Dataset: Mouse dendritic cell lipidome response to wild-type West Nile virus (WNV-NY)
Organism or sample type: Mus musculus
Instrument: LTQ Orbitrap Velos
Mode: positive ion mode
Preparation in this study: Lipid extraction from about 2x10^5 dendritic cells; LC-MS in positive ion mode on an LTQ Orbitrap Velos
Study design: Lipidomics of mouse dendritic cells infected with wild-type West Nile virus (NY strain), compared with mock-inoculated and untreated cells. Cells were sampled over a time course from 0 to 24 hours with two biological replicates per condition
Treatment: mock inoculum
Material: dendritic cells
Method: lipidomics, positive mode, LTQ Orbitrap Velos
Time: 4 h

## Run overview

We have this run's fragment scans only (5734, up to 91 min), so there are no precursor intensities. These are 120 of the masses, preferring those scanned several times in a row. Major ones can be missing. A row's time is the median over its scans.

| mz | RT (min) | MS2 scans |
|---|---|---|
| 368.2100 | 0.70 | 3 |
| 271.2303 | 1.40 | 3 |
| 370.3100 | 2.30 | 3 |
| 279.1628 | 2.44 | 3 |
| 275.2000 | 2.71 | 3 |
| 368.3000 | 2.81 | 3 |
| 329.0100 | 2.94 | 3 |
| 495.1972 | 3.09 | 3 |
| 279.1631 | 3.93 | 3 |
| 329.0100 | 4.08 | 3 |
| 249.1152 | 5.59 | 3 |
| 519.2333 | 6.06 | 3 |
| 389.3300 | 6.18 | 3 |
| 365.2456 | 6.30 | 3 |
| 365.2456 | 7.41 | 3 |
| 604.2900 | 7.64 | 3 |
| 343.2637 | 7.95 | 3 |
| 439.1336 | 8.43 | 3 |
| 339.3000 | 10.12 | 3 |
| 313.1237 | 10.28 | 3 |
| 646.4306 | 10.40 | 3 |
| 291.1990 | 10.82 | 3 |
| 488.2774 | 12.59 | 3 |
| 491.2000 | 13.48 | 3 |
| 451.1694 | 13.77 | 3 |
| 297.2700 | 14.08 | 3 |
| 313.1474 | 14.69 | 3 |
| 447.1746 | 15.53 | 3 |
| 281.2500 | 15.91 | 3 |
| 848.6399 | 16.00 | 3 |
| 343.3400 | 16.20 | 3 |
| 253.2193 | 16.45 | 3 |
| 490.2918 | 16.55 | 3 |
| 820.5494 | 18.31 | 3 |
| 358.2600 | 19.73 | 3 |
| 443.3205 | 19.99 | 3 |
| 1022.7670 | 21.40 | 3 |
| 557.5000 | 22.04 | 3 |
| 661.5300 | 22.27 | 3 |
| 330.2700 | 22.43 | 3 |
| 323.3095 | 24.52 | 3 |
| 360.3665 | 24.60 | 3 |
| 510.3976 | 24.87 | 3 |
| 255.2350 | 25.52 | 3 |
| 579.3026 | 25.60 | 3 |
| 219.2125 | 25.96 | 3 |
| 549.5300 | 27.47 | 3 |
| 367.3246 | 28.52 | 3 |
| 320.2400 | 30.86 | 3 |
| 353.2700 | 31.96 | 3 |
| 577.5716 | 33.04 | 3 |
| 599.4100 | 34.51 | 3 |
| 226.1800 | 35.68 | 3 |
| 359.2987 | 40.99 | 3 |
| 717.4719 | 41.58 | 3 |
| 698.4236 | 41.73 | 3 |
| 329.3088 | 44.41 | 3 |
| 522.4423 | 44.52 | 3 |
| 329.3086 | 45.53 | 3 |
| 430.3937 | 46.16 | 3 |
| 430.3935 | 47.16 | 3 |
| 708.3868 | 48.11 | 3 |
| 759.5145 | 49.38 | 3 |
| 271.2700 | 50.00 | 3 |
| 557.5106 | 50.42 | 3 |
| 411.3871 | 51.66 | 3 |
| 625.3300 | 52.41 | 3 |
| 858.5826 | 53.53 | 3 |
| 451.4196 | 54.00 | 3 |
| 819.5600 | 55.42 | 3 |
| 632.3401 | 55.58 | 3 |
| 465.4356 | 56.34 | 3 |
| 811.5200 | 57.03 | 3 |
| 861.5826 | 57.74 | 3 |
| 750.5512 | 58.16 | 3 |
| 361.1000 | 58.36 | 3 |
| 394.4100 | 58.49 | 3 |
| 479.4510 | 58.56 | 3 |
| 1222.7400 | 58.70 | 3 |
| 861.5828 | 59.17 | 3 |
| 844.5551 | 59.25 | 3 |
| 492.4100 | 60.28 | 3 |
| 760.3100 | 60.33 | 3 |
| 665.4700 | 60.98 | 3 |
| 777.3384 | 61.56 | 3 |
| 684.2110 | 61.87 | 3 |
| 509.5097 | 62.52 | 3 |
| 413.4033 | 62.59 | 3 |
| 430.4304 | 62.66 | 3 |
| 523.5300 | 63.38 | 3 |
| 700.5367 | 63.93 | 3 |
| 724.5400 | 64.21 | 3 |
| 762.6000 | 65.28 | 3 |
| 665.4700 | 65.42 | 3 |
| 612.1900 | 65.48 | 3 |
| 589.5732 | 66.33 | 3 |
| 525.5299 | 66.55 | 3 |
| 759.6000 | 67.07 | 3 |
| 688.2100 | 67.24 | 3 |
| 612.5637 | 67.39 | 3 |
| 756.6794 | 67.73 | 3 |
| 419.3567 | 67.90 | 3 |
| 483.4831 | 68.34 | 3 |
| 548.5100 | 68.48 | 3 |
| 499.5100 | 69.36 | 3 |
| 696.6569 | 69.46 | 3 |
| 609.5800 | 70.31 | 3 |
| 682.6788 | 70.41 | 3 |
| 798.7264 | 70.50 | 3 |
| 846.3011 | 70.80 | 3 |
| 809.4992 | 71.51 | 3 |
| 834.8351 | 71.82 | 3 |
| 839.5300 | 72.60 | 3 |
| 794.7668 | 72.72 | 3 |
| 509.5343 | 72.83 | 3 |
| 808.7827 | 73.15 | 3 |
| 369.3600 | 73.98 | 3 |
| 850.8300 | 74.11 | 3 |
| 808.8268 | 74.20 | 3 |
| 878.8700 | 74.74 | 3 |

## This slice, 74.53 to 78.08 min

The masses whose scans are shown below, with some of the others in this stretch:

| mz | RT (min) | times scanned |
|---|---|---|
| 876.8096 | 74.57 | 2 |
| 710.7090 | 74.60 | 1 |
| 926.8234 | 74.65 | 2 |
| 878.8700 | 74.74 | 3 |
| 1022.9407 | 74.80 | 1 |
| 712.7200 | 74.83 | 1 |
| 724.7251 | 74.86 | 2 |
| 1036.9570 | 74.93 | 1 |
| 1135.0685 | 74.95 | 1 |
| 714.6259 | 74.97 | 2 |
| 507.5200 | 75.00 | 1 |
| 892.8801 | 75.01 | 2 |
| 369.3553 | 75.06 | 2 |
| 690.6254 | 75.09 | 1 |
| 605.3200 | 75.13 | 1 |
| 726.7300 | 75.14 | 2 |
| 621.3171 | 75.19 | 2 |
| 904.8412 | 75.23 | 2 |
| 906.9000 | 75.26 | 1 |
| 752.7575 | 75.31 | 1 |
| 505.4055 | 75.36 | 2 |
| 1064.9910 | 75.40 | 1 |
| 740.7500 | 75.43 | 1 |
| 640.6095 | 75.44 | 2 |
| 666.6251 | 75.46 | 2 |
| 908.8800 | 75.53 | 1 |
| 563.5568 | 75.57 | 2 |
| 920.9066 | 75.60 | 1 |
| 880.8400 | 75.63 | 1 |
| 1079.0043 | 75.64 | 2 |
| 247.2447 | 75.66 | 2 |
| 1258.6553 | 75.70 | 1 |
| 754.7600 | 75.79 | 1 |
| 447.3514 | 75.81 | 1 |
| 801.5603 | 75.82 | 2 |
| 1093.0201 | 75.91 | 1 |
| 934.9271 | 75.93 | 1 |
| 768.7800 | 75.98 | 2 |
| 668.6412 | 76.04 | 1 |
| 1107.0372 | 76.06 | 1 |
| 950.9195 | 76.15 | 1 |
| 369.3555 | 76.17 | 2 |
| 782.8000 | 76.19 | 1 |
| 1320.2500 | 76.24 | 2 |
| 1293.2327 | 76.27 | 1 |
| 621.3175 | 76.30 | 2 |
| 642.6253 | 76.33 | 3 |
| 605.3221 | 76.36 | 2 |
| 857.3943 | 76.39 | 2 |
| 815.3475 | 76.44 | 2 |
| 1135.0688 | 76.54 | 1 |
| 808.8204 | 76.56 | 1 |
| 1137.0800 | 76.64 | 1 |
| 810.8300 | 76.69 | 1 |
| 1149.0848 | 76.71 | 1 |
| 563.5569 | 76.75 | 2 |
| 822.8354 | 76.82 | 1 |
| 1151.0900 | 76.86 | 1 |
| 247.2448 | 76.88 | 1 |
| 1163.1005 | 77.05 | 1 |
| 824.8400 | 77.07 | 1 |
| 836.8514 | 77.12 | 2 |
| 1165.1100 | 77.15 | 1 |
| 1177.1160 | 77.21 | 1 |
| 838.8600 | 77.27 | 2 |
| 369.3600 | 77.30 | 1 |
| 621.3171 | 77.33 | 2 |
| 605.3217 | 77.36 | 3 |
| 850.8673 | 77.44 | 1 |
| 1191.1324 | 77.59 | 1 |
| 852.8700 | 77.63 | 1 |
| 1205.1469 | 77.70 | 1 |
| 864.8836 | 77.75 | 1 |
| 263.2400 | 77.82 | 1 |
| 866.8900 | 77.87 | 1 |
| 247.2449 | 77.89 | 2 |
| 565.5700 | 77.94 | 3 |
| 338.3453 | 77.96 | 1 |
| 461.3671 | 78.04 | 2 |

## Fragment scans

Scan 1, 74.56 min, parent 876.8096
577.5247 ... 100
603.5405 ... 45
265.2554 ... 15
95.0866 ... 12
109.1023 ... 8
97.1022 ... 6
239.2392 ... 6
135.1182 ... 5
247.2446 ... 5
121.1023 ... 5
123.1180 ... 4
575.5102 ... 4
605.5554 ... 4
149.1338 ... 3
Level 3: TG 52:2 | C55H102O6 | [M+NH4]+.
Assigned peaks: 95.0866 = C7H11+; 97.1022 = C7H13+; 109.1023 = C8H13+; 121.1023 = C9H13+; 123.1180 = C9H15+; 135.1182 = C10H15+; 239.2392 = C16H31O+; 247.2446 = C18H31+; 265.2554 = C18H33O+; 575.5102 = C37H67O4+; 577.5247 = C37H69O4+; 603.5405 = C39H71O4+

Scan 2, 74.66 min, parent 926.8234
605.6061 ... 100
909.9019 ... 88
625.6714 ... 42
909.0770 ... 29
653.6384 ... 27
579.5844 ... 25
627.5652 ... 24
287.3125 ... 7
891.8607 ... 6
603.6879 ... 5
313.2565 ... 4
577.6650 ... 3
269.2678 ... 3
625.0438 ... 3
Ion formula C59H108NO6+; adduct and structure open. Class: Glycerolipids.
Assigned peaks: 313.2565 = C22H33O+; 603.6879 = C43H87+; 605.6061 = C44H77+; 625.6714 = C45H85+; 627.5652 = C38H75O6+

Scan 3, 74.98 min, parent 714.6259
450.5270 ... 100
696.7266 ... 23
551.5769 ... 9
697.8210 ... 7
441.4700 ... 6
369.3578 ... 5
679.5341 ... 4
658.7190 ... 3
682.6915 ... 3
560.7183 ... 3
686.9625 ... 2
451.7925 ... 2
Tentative composition C49H80NO2+.

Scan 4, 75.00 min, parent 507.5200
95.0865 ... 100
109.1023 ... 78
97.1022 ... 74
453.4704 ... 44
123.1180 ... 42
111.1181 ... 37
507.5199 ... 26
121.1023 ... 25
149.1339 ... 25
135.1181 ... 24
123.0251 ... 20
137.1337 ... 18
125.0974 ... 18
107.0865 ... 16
Tentative composition C34H67O2+.
Assigned peaks: 95.0865 = C7H11+; 97.1022 = C7H13+; 107.0865 = C8H11+; 109.1023 = C8H13+; 111.1181 = C8H15+; 121.1023 = C9H13+; 123.1180 = C9H15+; 125.0974 = C8H13O+; 135.1181 = C10H15+; 137.1337 = C10H17+; 149.1339 = C11H17+; 453.4704 = C30H61O2+; 507.5199 = C34H67O2+ (precursor)

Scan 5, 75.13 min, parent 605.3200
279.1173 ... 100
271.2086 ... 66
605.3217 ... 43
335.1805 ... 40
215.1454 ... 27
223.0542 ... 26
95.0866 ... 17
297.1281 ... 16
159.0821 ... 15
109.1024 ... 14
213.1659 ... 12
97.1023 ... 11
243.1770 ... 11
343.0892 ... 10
C33H50O6P2, [M+H]+: Bis (2,4-di-tert-butylphenyl) pentaerythritol diphosphite or an isomer (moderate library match). CC(C)(C)c1ccc(OP2OCC3(CO2)COP(Oc2ccc(C(C)(C)C)cc2C(C)(C)C)OC3)c(C(C)(C)C)c1.
Assigned peaks: 159.0821 = C11H11O+; 213.1659 = C16H21+; 215.1454 = C15H19O+; 223.0542 = C11H12O3P+; 243.1770 = C17H23O+; 271.2086 = C19H27O+; 279.1173 = C15H20O3P+; 605.3217 = C33H51O6P2+ (precursor)

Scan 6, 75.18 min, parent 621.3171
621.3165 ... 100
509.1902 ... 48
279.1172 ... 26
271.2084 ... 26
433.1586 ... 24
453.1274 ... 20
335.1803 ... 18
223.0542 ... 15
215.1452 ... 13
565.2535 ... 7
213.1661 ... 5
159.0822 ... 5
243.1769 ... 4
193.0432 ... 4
C33H51O7P2+; most likely C33H50O7P2 as [M+H]+. No structure assigned. Class: Benzene and substituted derivatives.
Assigned peaks: 159.0822 = C11H11O+; 213.1661 = C16H21+; 215.1452 = C15H19O+; 223.0542 = C11H12O3P+; 243.1769 = C17H23O+; 271.2084 = C19H27O+; 279.1172 = C15H20O3P+; 433.1586 = C19H31O7P2+; 453.1274 = C21H27O7P2+; 509.1902 = C25H35O7P2+; 565.2535 = C29H43O7P2+; 621.3165 = C33H51O7P2+ (precursor)

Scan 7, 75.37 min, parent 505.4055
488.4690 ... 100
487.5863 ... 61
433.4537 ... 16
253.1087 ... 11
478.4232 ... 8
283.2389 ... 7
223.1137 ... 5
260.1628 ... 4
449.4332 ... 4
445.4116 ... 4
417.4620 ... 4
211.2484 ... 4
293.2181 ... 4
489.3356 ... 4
Tentative composition C30H53N2O4+. This scan alone may not settle the call. Much of the strong signal is not assigned to this ion.

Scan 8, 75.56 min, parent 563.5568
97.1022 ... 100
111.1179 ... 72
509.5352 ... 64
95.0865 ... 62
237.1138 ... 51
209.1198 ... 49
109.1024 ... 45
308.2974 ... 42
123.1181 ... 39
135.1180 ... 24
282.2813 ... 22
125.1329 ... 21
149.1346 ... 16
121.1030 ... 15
C36H71N2O2+; most likely C36H70N2O2 as [M+H]+. No structure assigned.
Assigned peaks: 95.0865 = C7H11+; 97.1022 = C7H13+; 109.1024 = C8H13+; 111.1179 = C8H15+; 121.1030 = C9H13+; 123.1181 = C9H15+; 125.1329 = C9H17+; 135.1180 = C10H15+; 149.1346 = C11H17+; 282.2813 = C18H36NO+; 308.2974 = C20H38NO+; 509.5352 = C34H69O2+

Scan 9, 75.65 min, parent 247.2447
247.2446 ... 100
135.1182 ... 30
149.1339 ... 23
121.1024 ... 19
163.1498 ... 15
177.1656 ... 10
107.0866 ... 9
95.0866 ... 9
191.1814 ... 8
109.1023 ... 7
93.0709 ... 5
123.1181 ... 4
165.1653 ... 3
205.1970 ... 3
Ion formula C18H31+; adduct and structure open.
Assigned peaks: 93.0709 = C7H9+; 95.0866 = C7H11+; 107.0866 = C8H11+; 109.1023 = C8H13+; 121.1024 = C9H13+; 123.1181 = C9H15+; 135.1182 = C10H15+; 149.1339 = C11H17+; 163.1498 = C12H19+; 165.1653 = C12H21+; 177.1656 = C13H21+; 191.1814 = C14H23+; 205.1970 = C15H25+; 247.2446 = C18H31+ (precursor)

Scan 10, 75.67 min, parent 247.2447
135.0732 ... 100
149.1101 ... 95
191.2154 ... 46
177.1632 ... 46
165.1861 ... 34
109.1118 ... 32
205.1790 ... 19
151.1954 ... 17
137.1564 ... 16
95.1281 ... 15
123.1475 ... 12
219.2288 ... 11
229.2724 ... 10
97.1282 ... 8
Ion formula C18H31+; adduct and structure open. This scan alone may not settle the call. Much of the strong signal is not assigned to this ion.

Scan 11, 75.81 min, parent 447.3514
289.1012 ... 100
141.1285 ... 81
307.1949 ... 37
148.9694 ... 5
Tentative composition C28H47O4+.
Candidates for C28H46O4 [M+H]+, with the chance of each: 2,5-bis(3,7-dimethyloctoxy)terephthalaldehyde, CC(C)CCCC(C)CCOc1cc(C=O)c(OCCC(C)CCCC(C)C)cc1C=O 10%; none of these 90%
Assigned peaks: 141.1285 = C9H17O+; 307.1949 = C18H27O4+

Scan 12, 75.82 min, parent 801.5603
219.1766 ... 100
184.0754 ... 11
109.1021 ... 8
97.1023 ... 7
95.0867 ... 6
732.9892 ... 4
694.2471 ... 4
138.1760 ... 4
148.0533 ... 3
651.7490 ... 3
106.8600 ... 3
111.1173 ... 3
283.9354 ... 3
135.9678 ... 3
[M+NH4]+ of C48H69N3O6; probably Irganox 3114, CC(C)(C)c1cc(Cn2c(=O)n(Cc3cc(C(C)(C)C)c(O)c(C(C)(C)C)c3)c(=O)n(Cc3cc(C(C)(C)C)c(O)c(C(C)(C)C)c3)c2=O)cc(C(C)(C)C)c1O or a near isomer. This scan alone may not settle the call.
Candidates for C48H69N3O6 [M+NH4]+, with the chance of each: Irganox 3114, CC(C)(C)c1cc(Cn2c(=O)n(Cc3cc(C(C)(C)C)c(O)c(C(C)(C)C)c3)c(=O)n(Cc3cc(C(C)(C)C)c(O)c(C(C)(C)C)c3)c2=O)cc(C(C)(C)C)c1O 33%; none of these 67%
Assigned peaks: 95.0867 = C7H11+; 97.1023 = C7H13+; 109.1021 = C8H13+; 219.1766 = C15H23O+

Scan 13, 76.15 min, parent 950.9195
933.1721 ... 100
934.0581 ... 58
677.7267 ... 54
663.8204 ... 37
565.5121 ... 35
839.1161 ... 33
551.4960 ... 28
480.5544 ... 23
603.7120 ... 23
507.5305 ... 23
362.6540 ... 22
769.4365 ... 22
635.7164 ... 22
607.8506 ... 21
Tentative composition C60H120NO6+.

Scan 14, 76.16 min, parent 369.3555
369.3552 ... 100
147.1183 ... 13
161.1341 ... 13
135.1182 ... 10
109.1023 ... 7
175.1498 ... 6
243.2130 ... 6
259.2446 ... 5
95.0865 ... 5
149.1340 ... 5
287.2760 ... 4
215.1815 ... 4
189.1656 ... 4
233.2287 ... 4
[M+H-H2O]+ of C27H46O; best candidate, uncertain: Cholesterol, CC(C)CCCC(C)C1CCC2C3CC=C4CC(O)CCC4(C)C3CCC12C. Class: Steroids and steroid derivatives.
Candidates for C27H46O [M+H-H2O]+, with the chance of each: Cholesterol, CC(C)CCCC(C)C1CCC2C3CC=C4CC(O)CCC4(C)C3CCC12C 50%; none of these 50%
Assigned peaks: 95.0865 = C7H11+; 109.1023 = C8H13+; 135.1182 = C10H15+; 147.1183 = C11H15+; 149.1340 = C11H17+; 161.1341 = C12H17+; 175.1498 = C13H19+; 189.1656 = C14H21+; 215.1815 = C16H23+; 233.2287 = C17H29+; 243.2130 = C18H27+; 259.2446 = C19H31+; 287.2760 = C21H35+; 369.3552 = C27H45+ (precursor)

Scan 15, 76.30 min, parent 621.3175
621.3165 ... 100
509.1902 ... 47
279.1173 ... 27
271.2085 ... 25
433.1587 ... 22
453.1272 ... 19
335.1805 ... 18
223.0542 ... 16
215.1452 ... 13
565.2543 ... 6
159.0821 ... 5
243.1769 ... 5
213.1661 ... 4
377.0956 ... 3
C33H51O7P2+; most likely C33H50O7P2 as [M+H]+. No structure assigned. Class: Benzene and substituted derivatives.
Assigned peaks: 159.0821 = C11H11O+; 213.1661 = C16H21+; 215.1452 = C15H19O+; 223.0542 = C11H12O3P+; 243.1769 = C17H23O+; 271.2085 = C19H27O+; 279.1173 = C15H20O3P+; 377.0956 = C15H23O7P2+; 433.1587 = C19H31O7P2+; 453.1272 = C21H27O7P2+; 509.1902 = C25H35O7P2+; 565.2543 = C29H43O7P2+; 621.3165 = C33H51O7P2+ (precursor)

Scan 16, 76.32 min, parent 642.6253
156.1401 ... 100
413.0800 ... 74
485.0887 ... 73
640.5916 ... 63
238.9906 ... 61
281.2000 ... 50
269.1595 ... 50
Tentative composition C43H80NO2+.

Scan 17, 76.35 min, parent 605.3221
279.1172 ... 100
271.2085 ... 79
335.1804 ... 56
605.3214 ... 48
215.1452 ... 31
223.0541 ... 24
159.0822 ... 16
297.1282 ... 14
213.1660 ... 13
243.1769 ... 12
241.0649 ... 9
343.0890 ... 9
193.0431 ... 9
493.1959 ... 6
[M+H]+ of C33H50O6P2: Bis (2,4-di-tert-butylphenyl) pentaerythritol diphosphite, CC(C)(C)c1ccc(OP2OCC3(CO2)COP(Oc2ccc(C(C)(C)C)cc2C(C)(C)C)OC3)c(C(C)(C)C)c1, or an isomer much like it. Class: Benzene and substituted derivatives.
Candidates for C33H50O6P2 [M+H]+, with the chance of each: Bis (2,4-di-tert-butylphenyl) pentaerythritol diphosphite, CC(C)(C)c1ccc(OP2OCC3(CO2)COP(Oc2ccc(C(C)(C)C)cc2C(C)(C)C)OC3)c(C(C)(C)C)c1 39%; none of these 61%
Assigned peaks: 159.0822 = C11H11O+; 213.1660 = C16H21+; 215.1452 = C15H19O+; 223.0541 = C11H12O3P+; 243.1769 = C17H23O+; 271.2085 = C19H27O+; 279.1172 = C15H20O3P+; 343.0890 = C15H21O5P2+; 493.1959 = C25H35O6P2+; 605.3214 = C33H51O6P2+ (precursor)

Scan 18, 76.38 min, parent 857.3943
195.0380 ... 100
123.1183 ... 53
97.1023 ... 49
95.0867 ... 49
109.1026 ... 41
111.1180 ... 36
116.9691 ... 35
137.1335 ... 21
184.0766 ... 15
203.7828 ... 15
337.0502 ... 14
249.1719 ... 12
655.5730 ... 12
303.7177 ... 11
Low-mass fragments fit 137.1335 C10H17+, 123.1183 C9H15+, 111.1180 C8H15+, 109.1026 C8H13+, 97.1023 C7H13+, 95.0867 C7H11+.

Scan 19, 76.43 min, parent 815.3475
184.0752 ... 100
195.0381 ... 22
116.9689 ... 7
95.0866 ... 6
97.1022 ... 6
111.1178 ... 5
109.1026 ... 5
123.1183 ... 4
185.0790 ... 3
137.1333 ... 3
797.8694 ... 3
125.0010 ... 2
Low-mass fragments fit 111.1178 C8H15+, 109.1026 C8H13+, 97.1022 C7H13+, 95.0866 C7H11+.

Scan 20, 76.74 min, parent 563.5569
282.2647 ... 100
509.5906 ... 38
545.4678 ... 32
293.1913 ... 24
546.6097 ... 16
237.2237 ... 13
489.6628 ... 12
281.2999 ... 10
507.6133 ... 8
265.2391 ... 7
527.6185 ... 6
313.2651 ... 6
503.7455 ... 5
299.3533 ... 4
Tentative composition C36H71N2O2+. This scan alone may not settle the call.

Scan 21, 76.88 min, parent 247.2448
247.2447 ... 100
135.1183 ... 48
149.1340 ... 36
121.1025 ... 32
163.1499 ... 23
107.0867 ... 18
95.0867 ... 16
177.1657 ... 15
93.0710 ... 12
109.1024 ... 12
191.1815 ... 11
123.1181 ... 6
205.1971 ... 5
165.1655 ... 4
Ion formula C18H31+; adduct and structure open.
Assigned peaks: 93.0710 = C7H9+; 95.0867 = C7H11+; 107.0867 = C8H11+; 109.1024 = C8H13+; 121.1025 = C9H13+; 123.1181 = C9H15+; 135.1183 = C10H15+; 149.1340 = C11H17+; 163.1499 = C12H19+; 165.1655 = C12H21+; 177.1657 = C13H21+; 191.1815 = C14H23+; 205.1971 = C15H25+; 247.2447 = C18H31+ (precursor)

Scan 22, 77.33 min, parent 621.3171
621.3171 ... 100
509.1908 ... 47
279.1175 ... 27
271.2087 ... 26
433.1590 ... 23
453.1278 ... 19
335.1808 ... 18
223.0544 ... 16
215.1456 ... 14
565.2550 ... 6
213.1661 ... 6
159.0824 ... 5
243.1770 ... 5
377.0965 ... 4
C33H51O7P2+; most likely C33H50O7P2 as [M+H]+. No structure assigned. Class: Benzene and substituted derivatives.
Assigned peaks: 159.0824 = C11H11O+; 213.1661 = C16H21+; 215.1456 = C15H19O+; 223.0544 = C11H12O3P+; 243.1770 = C17H23O+; 271.2087 = C19H27O+; 279.1175 = C15H20O3P+; 377.0965 = C15H23O7P2+; 433.1590 = C19H31O7P2+; 453.1278 = C21H27O7P2+; 509.1908 = C25H35O7P2+; 565.2550 = C29H43O7P2+; 621.3171 = C33H51O7P2+ (precursor)

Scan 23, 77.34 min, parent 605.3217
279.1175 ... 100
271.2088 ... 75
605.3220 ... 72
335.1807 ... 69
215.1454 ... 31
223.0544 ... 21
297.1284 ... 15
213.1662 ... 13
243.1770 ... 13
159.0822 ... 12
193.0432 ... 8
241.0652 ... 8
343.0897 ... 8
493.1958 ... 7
[M+H]+ of C33H50O6P2: Bis (2,4-di-tert-butylphenyl) pentaerythritol diphosphite, CC(C)(C)c1ccc(OP2OCC3(CO2)COP(Oc2ccc(C(C)(C)C)cc2C(C)(C)C)OC3)c(C(C)(C)C)c1, or an isomer much like it. Class: Benzene and substituted derivatives.
Candidates for C33H50O6P2 [M+H]+, with the chance of each: Bis (2,4-di-tert-butylphenyl) pentaerythritol diphosphite, CC(C)(C)c1ccc(OP2OCC3(CO2)COP(Oc2ccc(C(C)(C)C)cc2C(C)(C)C)OC3)c(C(C)(C)C)c1 39%; none of these 61%
Assigned peaks: 159.0822 = C11H11O+; 213.1662 = C16H21+; 215.1454 = C15H19O+; 223.0544 = C11H12O3P+; 243.1770 = C17H23O+; 271.2088 = C19H27O+; 279.1175 = C15H20O3P+; 343.0897 = C15H21O5P2+; 493.1958 = C25H35O6P2+; 605.3220 = C33H51O6P2+ (precursor)

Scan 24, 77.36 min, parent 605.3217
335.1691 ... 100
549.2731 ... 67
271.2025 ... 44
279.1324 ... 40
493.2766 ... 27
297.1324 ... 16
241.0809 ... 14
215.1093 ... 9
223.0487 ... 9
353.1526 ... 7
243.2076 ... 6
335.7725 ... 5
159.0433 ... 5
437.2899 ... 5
Likely Bis (2,4-di-tert-butylphenyl) pentaerythritol diphosphite, CC(C)(C)c1ccc(OP2OCC3(CO2)COP(Oc2ccc(C(C)(C)C)cc2C(C)(C)C)OC3)c(C(C)(C)C)c1 (C33H50O6P2, [M+H]+). Class: Benzene and substituted derivatives. This scan alone may not settle the call.
Candidates for C33H50O6P2 [M+H]+, with the chance of each: Bis (2,4-di-tert-butylphenyl) pentaerythritol diphosphite, CC(C)(C)c1ccc(OP2OCC3(CO2)COP(Oc2ccc(C(C)(C)C)cc2C(C)(C)C)OC3)c(C(C)(C)C)c1 73%; none of these 27%
Assigned peaks: 215.1093 = C14H15O2+; 297.1324 = C22H17O+; 335.1691 = C22H23O3+; 437.2899 = C32H37O+

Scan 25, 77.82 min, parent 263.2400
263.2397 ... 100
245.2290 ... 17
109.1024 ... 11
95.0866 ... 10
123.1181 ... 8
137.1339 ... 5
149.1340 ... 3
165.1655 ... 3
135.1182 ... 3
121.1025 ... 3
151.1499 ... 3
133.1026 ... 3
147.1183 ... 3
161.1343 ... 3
Ion formula C18H31O+; adduct and structure open. Class: Fatty Acyls.
Assigned peaks: 95.0866 = C7H11+; 109.1024 = C8H13+; 121.1025 = C9H13+; 123.1181 = C9H15+; 133.1026 = C10H13+; 135.1182 = C10H15+; 137.1339 = C10H17+; 147.1183 = C11H15+; 149.1340 = C11H17+; 151.1499 = C11H19+; 161.1343 = C12H17+; 165.1655 = C12H21+; 245.2290 = C18H29+; 263.2397 = C18H31O+ (precursor)

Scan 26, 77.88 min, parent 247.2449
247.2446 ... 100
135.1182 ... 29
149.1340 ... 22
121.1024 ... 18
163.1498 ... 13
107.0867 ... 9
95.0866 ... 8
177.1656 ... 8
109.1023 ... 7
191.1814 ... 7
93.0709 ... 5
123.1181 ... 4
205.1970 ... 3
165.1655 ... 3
Ion formula C18H31+; adduct and structure open.
Assigned peaks: 93.0709 = C7H9+; 95.0866 = C7H11+; 107.0867 = C8H11+; 109.1023 = C8H13+; 121.1024 = C9H13+; 123.1181 = C9H15+; 135.1182 = C10H15+; 149.1340 = C11H17+; 163.1498 = C12H19+; 165.1655 = C12H21+; 177.1656 = C13H21+; 191.1814 = C14H23+; 205.1970 = C15H25+; 247.2446 = C18H31+ (precursor)

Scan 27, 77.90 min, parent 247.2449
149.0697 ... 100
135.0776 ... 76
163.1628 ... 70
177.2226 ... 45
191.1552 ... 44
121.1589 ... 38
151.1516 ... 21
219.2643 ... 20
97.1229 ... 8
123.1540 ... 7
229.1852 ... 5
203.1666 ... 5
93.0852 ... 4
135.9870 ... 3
Ion formula C18H31+; adduct and structure open. This scan alone may not settle the call. Much of the strong signal is not assigned to this ion.

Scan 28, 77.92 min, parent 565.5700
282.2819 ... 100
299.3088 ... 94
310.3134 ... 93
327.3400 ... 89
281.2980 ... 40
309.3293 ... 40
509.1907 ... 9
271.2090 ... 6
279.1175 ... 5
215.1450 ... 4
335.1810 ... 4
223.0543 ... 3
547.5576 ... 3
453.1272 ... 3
[M+H]+ of C36H72N2O2; probably N-[2-(hexadecanoylamino)ethyl]octadecanamide, CCCCCCCCCCCCCCCCCC(=O)NCCNC(=O)CCCCCCCCCCCCCCC or a near isomer.
Assigned peaks: 281.2980 = C18H37N2+; 282.2819 = C18H36NO+; 299.3088 = C18H39N2O+; 309.3293 = C20H41N2+; 310.3134 = C20H40NO+; 327.3400 = C20H43N2O+

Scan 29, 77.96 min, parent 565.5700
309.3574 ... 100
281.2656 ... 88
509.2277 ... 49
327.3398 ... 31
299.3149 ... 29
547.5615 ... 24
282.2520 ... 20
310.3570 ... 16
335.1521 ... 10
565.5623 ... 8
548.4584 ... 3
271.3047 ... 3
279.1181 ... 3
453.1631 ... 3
Ion formula C36H73N2O2+; adduct and structure open. This scan alone may not settle the call. Much of the strong signal is not assigned to this ion.

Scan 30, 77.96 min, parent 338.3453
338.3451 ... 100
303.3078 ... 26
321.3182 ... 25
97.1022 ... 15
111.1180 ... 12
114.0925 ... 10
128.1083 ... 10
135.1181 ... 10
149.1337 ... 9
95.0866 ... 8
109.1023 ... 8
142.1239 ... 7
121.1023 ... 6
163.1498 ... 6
C22H44NO+; most likely C22H43NO as [M+H]+. No structure assigned. Class: Fatty Acyls.
Assigned peaks: 95.0866 = C7H11+; 97.1022 = C7H13+; 109.1023 = C8H13+; 111.1180 = C8H15+; 114.0925 = C6H12NO+; 121.1023 = C9H13+; 128.1083 = C7H14NO+; 135.1181 = C10H15+; 142.1239 = C8H16NO+; 149.1337 = C11H17+; 163.1498 = C12H19+; 303.3078 = C22H39+; 321.3182 = C22H41O+; 338.3451 = C22H44NO+ (precursor)

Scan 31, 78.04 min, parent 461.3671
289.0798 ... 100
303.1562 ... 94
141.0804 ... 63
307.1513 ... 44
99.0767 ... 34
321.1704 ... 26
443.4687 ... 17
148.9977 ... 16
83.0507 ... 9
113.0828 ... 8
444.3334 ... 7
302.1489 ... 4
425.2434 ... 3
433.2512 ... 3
Low-mass fragments fit 113.0828 C4H9N4+, 83.0507 C5H7O+.

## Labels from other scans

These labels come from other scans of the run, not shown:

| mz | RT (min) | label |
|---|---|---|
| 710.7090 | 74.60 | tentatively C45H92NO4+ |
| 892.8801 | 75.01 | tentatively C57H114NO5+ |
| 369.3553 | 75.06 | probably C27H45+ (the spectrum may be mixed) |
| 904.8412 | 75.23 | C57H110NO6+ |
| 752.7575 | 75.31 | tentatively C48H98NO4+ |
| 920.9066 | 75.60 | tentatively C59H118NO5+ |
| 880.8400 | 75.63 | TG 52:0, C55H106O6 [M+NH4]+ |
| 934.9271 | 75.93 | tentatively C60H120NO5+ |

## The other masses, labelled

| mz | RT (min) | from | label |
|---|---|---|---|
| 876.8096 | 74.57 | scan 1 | TG 52:2, C55H102O6 [M+NH4]+ |
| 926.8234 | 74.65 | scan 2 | C59H108NO6+ |
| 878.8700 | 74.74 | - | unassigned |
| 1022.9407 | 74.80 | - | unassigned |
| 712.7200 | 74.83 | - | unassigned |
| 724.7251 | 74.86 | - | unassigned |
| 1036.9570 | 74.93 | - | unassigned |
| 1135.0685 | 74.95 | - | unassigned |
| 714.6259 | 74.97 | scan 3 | tentatively C49H80NO2+ |
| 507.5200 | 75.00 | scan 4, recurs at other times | tentatively C34H67O2+ (perhaps background, or a peak's tail) |
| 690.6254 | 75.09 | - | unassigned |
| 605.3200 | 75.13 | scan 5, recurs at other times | tentatively Bis (2,4-di-tert-butylphenyl) pentaerythritol diphosphite or an isomer, C33H50O6P2 [M+H]+, usually a lab contaminant (perhaps background, or a peak's tail) |
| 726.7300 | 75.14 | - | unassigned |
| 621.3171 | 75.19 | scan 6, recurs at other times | probably C33H50O7P2 [M+H]+ (perhaps background, or a peak's tail) |
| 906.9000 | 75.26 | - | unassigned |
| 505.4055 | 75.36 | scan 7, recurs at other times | tentatively C30H53N2O4+ (the spectrum may be mixed) (perhaps background, or a peak's tail) |
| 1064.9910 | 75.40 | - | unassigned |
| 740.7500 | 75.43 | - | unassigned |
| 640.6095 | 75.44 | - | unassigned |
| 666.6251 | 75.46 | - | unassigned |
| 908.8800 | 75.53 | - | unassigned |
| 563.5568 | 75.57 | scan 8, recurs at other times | probably C36H70N2O2 [M+H]+ (perhaps background, or a peak's tail) |
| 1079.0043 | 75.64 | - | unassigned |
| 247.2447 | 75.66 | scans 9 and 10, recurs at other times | C18H31+ (perhaps background, or a peak's tail) |
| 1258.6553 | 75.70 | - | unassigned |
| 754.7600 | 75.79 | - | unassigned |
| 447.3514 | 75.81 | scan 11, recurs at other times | tentatively C28H47O4+ (perhaps background, or a peak's tail) |
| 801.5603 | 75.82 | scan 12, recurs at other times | likely Irganox 3114 or an isomer, C48H69N3O6 [M+NH4]+, usually a lab contaminant (perhaps background, or a peak's tail) |
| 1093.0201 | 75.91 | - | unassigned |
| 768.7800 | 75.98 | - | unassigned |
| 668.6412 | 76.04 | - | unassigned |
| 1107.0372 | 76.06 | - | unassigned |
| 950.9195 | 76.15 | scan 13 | tentatively C60H120NO6+ |
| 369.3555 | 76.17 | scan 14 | tentatively Cholesterol, C27H46O [M+H-H2O]+ |
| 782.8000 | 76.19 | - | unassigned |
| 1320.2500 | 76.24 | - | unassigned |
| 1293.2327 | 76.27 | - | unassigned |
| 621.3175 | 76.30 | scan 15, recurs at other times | probably C33H50O7P2 [M+H]+ (perhaps background, or a peak's tail) |
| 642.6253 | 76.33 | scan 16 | tentatively C43H80NO2+ |
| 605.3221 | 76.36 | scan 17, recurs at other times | Bis (2,4-di-tert-butylphenyl) pentaerythritol diphosphite or an isomer, C33H50O6P2 [M+H]+, usually a lab contaminant (perhaps background, or a peak's tail) |
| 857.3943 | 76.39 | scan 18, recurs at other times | unassigned (perhaps background, or a peak's tail) |
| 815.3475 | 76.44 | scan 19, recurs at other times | unassigned (perhaps background, or a peak's tail) |
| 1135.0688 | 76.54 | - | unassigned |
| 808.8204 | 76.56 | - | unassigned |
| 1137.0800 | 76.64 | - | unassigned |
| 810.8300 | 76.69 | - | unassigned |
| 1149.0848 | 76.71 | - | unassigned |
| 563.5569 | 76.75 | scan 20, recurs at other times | tentatively C36H71N2O2+ (perhaps background, or a peak's tail) |
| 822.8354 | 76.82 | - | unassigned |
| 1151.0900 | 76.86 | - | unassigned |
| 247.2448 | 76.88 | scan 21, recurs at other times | C18H31+ (perhaps background, or a peak's tail) |
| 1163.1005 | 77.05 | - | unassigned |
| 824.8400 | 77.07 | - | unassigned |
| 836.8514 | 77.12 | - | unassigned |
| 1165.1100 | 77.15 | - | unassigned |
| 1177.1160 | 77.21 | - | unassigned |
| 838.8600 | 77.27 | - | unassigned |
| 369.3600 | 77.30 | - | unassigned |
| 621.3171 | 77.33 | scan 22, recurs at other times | probably C33H50O7P2 [M+H]+ (perhaps background, or a peak's tail) |
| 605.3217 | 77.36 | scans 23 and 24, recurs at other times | Bis (2,4-di-tert-butylphenyl) pentaerythritol diphosphite or an isomer, C33H50O6P2 [M+H]+, usually a lab contaminant (perhaps background, or a peak's tail) |
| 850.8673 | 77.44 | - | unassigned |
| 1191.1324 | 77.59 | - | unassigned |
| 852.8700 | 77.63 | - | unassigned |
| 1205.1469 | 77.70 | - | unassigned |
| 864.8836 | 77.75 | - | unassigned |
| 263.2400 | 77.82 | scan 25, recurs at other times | C18H31O+ (perhaps background, or a peak's tail) |
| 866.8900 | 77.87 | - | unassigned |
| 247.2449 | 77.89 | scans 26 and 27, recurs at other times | C18H31+ (perhaps background, or a peak's tail) |
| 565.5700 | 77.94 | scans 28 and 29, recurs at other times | likely N-[2-(hexadecanoylamino)ethyl]octadecanamide or an isomer, C36H72N2O2 [M+H]+, usually a lab contaminant (perhaps background, or a peak's tail) |
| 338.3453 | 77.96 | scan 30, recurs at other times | probably C22H43NO [M+H]+ (perhaps background, or a peak's tail) |
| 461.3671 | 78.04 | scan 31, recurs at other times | unassigned (perhaps background, or a peak's tail) |